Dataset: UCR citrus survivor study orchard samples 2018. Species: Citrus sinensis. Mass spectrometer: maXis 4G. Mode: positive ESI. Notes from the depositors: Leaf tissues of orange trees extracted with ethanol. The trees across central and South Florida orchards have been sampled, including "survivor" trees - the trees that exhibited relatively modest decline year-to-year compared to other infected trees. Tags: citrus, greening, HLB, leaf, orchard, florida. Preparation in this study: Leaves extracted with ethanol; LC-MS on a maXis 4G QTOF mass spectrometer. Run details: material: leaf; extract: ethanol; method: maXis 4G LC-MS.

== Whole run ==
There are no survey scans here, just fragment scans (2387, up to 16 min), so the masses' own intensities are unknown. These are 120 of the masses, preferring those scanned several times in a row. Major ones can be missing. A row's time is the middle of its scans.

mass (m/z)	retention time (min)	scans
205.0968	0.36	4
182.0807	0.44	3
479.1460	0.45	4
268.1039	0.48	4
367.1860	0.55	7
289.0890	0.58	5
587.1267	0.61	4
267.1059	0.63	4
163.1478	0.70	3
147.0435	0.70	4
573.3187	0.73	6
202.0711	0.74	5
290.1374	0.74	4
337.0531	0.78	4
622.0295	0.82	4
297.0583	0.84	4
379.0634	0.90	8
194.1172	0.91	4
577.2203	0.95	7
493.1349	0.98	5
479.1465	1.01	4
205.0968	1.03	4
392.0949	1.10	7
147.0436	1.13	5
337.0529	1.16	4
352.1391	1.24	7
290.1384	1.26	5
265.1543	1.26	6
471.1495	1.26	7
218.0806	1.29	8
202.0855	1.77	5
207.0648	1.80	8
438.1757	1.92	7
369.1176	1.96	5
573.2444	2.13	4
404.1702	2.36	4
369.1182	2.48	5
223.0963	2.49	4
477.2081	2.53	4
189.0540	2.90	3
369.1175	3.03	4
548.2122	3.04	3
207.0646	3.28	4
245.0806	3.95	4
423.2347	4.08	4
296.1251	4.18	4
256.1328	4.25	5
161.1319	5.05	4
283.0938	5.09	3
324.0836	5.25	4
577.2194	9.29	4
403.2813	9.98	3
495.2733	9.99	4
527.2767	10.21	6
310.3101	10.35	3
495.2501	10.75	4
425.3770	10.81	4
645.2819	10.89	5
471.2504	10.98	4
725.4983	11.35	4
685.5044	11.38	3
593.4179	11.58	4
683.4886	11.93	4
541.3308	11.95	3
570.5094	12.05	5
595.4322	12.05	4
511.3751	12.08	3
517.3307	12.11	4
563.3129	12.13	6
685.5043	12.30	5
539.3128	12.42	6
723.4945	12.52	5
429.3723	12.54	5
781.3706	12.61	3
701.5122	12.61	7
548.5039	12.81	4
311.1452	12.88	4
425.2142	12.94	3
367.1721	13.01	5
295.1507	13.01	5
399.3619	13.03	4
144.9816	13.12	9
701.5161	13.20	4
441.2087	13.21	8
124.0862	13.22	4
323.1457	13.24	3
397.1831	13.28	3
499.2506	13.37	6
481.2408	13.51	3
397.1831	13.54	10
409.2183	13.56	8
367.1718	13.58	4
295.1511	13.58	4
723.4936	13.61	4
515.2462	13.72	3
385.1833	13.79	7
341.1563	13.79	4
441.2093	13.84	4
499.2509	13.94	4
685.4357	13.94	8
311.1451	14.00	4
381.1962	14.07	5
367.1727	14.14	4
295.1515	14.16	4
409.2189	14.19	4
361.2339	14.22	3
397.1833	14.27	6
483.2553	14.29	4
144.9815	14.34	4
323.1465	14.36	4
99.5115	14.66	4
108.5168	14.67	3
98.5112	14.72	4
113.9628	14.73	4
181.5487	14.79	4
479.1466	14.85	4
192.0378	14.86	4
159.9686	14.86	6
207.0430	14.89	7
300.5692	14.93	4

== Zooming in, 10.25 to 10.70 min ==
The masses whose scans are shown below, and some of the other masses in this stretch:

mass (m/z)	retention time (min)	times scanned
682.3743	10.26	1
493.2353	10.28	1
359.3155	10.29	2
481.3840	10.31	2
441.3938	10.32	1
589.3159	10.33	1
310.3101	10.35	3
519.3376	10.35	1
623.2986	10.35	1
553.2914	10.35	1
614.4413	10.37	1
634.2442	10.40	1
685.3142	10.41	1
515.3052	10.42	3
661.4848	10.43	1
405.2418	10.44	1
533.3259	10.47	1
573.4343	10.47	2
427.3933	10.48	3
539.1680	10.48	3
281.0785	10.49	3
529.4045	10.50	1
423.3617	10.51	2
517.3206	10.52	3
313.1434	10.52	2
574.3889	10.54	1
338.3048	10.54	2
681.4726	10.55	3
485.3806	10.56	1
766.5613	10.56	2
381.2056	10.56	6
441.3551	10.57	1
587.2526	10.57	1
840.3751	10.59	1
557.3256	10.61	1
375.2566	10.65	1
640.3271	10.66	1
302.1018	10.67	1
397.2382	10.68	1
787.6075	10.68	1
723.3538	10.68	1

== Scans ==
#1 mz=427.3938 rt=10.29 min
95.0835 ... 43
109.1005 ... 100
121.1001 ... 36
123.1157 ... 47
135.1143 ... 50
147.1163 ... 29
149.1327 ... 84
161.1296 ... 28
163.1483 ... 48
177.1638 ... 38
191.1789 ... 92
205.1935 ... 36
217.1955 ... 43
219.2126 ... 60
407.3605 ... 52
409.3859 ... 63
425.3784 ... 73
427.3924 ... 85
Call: Tentative composition C30H51O+. A better scan would help confirm this.

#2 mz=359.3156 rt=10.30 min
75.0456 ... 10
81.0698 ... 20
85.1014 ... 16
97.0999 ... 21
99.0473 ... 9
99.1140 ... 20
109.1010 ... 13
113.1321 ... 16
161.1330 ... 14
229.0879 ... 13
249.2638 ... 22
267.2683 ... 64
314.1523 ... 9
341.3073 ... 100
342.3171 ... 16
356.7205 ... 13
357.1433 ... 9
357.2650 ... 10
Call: Tentative composition C21H43O4+.

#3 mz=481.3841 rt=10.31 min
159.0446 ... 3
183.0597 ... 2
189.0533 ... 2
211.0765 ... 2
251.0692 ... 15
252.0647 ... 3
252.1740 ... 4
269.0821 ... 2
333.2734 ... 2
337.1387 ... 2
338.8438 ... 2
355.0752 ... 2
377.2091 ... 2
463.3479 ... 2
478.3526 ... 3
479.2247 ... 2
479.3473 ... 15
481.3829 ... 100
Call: Composition C27H54NaO5+; not identified further. This ion alone may not settle the call.

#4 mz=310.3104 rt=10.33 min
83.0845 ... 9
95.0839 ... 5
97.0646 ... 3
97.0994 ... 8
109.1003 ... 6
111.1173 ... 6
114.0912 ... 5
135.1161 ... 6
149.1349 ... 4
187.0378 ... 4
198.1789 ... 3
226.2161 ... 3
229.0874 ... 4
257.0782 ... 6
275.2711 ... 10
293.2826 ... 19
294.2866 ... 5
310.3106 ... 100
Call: Mass differences fit NH3 to 293.2826. Small ions: 114.0912 C6H12NO+, 109.1003 C8H13+, 97.0646 C6H9O+, 83.0845 C6H11+. Tentative formulas, best first: C20H40NO+ 0.74. If right, neutral C20H39NO, [M+H]+. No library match.

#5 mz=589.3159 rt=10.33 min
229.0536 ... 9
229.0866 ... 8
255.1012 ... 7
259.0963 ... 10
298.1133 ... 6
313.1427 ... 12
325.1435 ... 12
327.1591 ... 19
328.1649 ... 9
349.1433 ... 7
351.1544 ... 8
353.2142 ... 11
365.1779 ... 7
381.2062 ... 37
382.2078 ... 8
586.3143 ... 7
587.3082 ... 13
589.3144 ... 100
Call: No confident formula. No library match.

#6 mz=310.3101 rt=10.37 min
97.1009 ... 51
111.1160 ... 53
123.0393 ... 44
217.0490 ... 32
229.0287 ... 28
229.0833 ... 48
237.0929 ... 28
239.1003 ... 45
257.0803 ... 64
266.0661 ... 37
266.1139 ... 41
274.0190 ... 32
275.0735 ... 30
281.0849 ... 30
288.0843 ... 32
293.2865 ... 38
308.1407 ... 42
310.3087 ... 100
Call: Composition C20H40NO+; not identified further. A better scan would help confirm this. Some main peaks are unassigned, so the spectrum may be mixed.

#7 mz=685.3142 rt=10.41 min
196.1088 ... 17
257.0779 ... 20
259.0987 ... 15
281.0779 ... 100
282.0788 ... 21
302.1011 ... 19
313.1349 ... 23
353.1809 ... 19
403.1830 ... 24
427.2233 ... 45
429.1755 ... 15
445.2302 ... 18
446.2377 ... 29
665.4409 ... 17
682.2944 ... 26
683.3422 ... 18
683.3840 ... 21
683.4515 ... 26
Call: No confident formula. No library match.

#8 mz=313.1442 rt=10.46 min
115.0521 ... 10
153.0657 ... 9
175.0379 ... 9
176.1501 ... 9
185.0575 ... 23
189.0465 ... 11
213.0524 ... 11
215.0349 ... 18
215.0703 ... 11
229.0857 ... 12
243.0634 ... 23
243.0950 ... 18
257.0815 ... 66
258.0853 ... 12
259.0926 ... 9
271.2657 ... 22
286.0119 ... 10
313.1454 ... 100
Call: Mass differences fit C4H8 to 257.0815. No confident formula. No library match.

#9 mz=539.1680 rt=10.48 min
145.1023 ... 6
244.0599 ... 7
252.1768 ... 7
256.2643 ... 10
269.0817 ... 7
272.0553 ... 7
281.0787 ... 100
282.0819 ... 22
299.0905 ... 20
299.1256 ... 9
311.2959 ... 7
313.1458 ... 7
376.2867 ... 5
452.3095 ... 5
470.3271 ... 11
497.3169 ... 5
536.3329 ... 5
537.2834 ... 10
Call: Composition C30H28NaO8+; not identified further. A better scan would help confirm this.

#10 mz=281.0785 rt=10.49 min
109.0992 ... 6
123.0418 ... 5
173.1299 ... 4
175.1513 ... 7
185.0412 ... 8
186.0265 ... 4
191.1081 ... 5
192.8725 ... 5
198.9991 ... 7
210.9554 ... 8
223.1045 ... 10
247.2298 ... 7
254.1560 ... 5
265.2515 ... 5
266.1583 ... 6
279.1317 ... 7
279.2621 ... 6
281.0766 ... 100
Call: Tentative composition C15H14NaO4+. A better scan would help confirm this.

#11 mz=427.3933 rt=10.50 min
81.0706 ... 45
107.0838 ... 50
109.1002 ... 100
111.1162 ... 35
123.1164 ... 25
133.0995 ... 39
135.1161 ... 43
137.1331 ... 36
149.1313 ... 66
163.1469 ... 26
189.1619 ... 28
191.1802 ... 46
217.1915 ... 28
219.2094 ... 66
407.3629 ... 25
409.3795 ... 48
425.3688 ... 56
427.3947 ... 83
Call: Small ions: 163.1469 C12H19+, 149.1313 C11H17+, 135.1161 C10H15+, 111.1162 C8H15+, 109.1002 C8H13+. Tentative formulas, best first: C30H51O+ 0.75. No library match.

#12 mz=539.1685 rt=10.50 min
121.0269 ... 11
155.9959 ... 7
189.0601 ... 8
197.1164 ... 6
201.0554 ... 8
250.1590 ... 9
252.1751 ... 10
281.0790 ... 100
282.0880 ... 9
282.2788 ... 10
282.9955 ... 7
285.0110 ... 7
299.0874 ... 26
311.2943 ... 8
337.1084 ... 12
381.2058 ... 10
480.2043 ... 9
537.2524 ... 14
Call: Composition C30H28NaO8+; not identified further. A better scan would help confirm this.

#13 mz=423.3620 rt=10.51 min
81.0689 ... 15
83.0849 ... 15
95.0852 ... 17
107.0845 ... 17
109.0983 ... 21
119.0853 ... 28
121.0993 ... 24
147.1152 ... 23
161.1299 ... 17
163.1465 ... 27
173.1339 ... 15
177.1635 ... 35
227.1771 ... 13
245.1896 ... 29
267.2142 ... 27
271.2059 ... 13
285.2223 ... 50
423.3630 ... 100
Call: Small ions: 119.0853 C9H11+, 107.0845 C8H11+, 95.0852 C7H11+, 83.0849 C6H11+, 81.0689 C6H9+. No confident formula. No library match.

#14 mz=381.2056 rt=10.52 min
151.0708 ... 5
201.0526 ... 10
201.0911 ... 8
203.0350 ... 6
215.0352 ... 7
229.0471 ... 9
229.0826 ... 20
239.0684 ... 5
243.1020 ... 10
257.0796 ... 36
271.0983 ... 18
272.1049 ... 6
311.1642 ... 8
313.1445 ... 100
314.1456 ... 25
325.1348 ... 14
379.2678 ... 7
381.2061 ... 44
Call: Tentative composition C24H29O4+. A better scan would help confirm this.

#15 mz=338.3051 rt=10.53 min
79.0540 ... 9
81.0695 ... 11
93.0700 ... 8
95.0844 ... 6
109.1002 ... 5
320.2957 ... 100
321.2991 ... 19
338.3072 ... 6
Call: Tentative composition C21H40NO2+.

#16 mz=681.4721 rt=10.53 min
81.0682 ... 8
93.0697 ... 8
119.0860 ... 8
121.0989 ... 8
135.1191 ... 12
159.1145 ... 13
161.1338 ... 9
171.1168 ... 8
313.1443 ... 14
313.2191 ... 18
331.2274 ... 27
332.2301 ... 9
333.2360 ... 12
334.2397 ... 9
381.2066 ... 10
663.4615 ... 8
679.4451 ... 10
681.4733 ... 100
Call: Small ions: 93.0697 C7H9+. No confident formula. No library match.

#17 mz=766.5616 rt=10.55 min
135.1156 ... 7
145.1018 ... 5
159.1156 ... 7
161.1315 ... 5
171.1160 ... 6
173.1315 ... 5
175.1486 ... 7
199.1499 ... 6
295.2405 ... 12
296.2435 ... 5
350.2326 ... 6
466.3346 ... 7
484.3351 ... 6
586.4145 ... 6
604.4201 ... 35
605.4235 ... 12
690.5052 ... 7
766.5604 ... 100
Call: Small ions: 173.1315 C13H17+, 171.1160 C13H15+, 161.1315 C12H17+, 159.1156 C12H15+, 135.1156 C10H15+. No confident formula. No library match.

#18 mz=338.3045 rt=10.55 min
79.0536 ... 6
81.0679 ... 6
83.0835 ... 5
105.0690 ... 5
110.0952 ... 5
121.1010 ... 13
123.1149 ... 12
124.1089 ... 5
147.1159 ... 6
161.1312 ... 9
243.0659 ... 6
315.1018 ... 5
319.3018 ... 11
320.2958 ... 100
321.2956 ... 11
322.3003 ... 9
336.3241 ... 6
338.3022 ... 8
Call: Tentative composition C21H40NO2+.

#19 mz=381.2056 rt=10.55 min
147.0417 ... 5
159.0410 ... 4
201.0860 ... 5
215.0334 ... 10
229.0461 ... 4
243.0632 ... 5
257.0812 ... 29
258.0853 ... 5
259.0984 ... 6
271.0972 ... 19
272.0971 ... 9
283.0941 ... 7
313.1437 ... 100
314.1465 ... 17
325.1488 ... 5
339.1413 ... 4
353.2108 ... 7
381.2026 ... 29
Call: Tentative composition C24H29O4+. A better scan would help confirm this.

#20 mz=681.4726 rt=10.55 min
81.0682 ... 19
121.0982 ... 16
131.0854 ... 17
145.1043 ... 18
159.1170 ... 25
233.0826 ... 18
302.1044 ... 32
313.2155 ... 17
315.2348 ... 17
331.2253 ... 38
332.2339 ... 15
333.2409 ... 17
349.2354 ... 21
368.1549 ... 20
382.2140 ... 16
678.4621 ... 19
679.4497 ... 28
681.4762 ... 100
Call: Small ions: 131.0854 C10H11+. No confident formula. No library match.

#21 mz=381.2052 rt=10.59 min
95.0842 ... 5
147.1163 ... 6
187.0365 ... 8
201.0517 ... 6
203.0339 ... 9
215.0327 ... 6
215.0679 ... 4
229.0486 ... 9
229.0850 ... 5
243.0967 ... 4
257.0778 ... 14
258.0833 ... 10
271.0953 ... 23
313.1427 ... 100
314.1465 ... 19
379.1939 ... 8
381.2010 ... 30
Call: Mass differences fit C5H8 to 313.1427. Tentative composition C24H29O4+. A better scan would help confirm this.
Structure candidates for C24H28O4 [M+H]+, most likely first: Ponfolin, C=CC(C)(C)Oc1c2c(c(C(C)(C)C=C)c3oc(=O)ccc13)OC(C)(C)C=C2, p=15%; C=CC(C)(CCC=C(C)C)c1c2c(c(O)c3ccc(=O)oc13)C=CC(C)(C)O2, p=6%; Kinocoumarin, C=CC(C)(C)C1=Cc2c(c(C(C)(C)C=C)c3oc(=O)ccc3c2O)OC1(C)C, p=5%; none of these, p=74%

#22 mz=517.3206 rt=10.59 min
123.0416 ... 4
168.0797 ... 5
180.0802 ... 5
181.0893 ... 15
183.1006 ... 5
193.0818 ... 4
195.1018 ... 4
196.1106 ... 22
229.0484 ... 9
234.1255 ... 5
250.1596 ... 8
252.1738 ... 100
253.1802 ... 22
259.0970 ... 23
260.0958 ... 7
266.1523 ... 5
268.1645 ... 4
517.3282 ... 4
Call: Tentative composition C36H41N2O+. A better scan would help confirm this.

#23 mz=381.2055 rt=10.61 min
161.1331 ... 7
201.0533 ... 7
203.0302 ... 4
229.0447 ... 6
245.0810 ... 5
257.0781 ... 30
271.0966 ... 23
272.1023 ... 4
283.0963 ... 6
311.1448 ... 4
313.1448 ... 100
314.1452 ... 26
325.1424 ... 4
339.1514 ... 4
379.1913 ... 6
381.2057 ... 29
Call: Tentative composition C24H29O4+. A better scan would help confirm this.

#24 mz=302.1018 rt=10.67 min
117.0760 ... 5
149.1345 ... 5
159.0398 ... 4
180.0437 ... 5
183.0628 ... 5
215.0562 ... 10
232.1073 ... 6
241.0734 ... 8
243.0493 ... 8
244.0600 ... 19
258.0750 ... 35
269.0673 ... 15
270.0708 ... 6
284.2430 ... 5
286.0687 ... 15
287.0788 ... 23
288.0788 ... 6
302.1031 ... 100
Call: No confident formula. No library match.

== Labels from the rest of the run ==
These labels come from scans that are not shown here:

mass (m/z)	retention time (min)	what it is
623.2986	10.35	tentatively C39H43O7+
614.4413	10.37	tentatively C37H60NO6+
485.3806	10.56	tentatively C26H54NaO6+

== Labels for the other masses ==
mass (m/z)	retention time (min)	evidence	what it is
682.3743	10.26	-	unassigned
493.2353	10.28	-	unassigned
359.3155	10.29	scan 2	tentatively C21H43O4+
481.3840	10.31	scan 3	probably C27H54NaO5+
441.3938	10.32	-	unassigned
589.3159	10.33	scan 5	unassigned
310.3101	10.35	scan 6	probably C20H40NO+ (the spectrum may be mixed)
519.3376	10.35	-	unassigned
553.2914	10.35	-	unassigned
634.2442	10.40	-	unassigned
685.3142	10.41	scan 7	unassigned
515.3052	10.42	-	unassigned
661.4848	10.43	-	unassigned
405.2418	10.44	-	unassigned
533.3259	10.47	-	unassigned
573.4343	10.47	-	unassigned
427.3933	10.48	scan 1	tentatively C30H51O+
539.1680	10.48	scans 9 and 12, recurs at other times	probably C30H28NaO8+ (perhaps background, or a peak's tail)
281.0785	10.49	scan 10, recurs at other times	tentatively C15H14NaO4+ (perhaps background, or a peak's tail)
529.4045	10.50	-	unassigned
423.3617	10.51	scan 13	unassigned
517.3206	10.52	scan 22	tentatively C36H41N2O+
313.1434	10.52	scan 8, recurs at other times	unassigned (perhaps background, or a peak's tail)
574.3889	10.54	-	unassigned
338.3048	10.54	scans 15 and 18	tentatively C21H40NO2+
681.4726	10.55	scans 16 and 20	unassigned
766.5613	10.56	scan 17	unassigned
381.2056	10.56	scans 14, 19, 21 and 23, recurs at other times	tentatively C24H29O4+ (perhaps background, or a peak's tail)
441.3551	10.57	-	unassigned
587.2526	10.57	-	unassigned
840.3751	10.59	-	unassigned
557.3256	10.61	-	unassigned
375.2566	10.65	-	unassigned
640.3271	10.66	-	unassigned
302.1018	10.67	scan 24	unassigned
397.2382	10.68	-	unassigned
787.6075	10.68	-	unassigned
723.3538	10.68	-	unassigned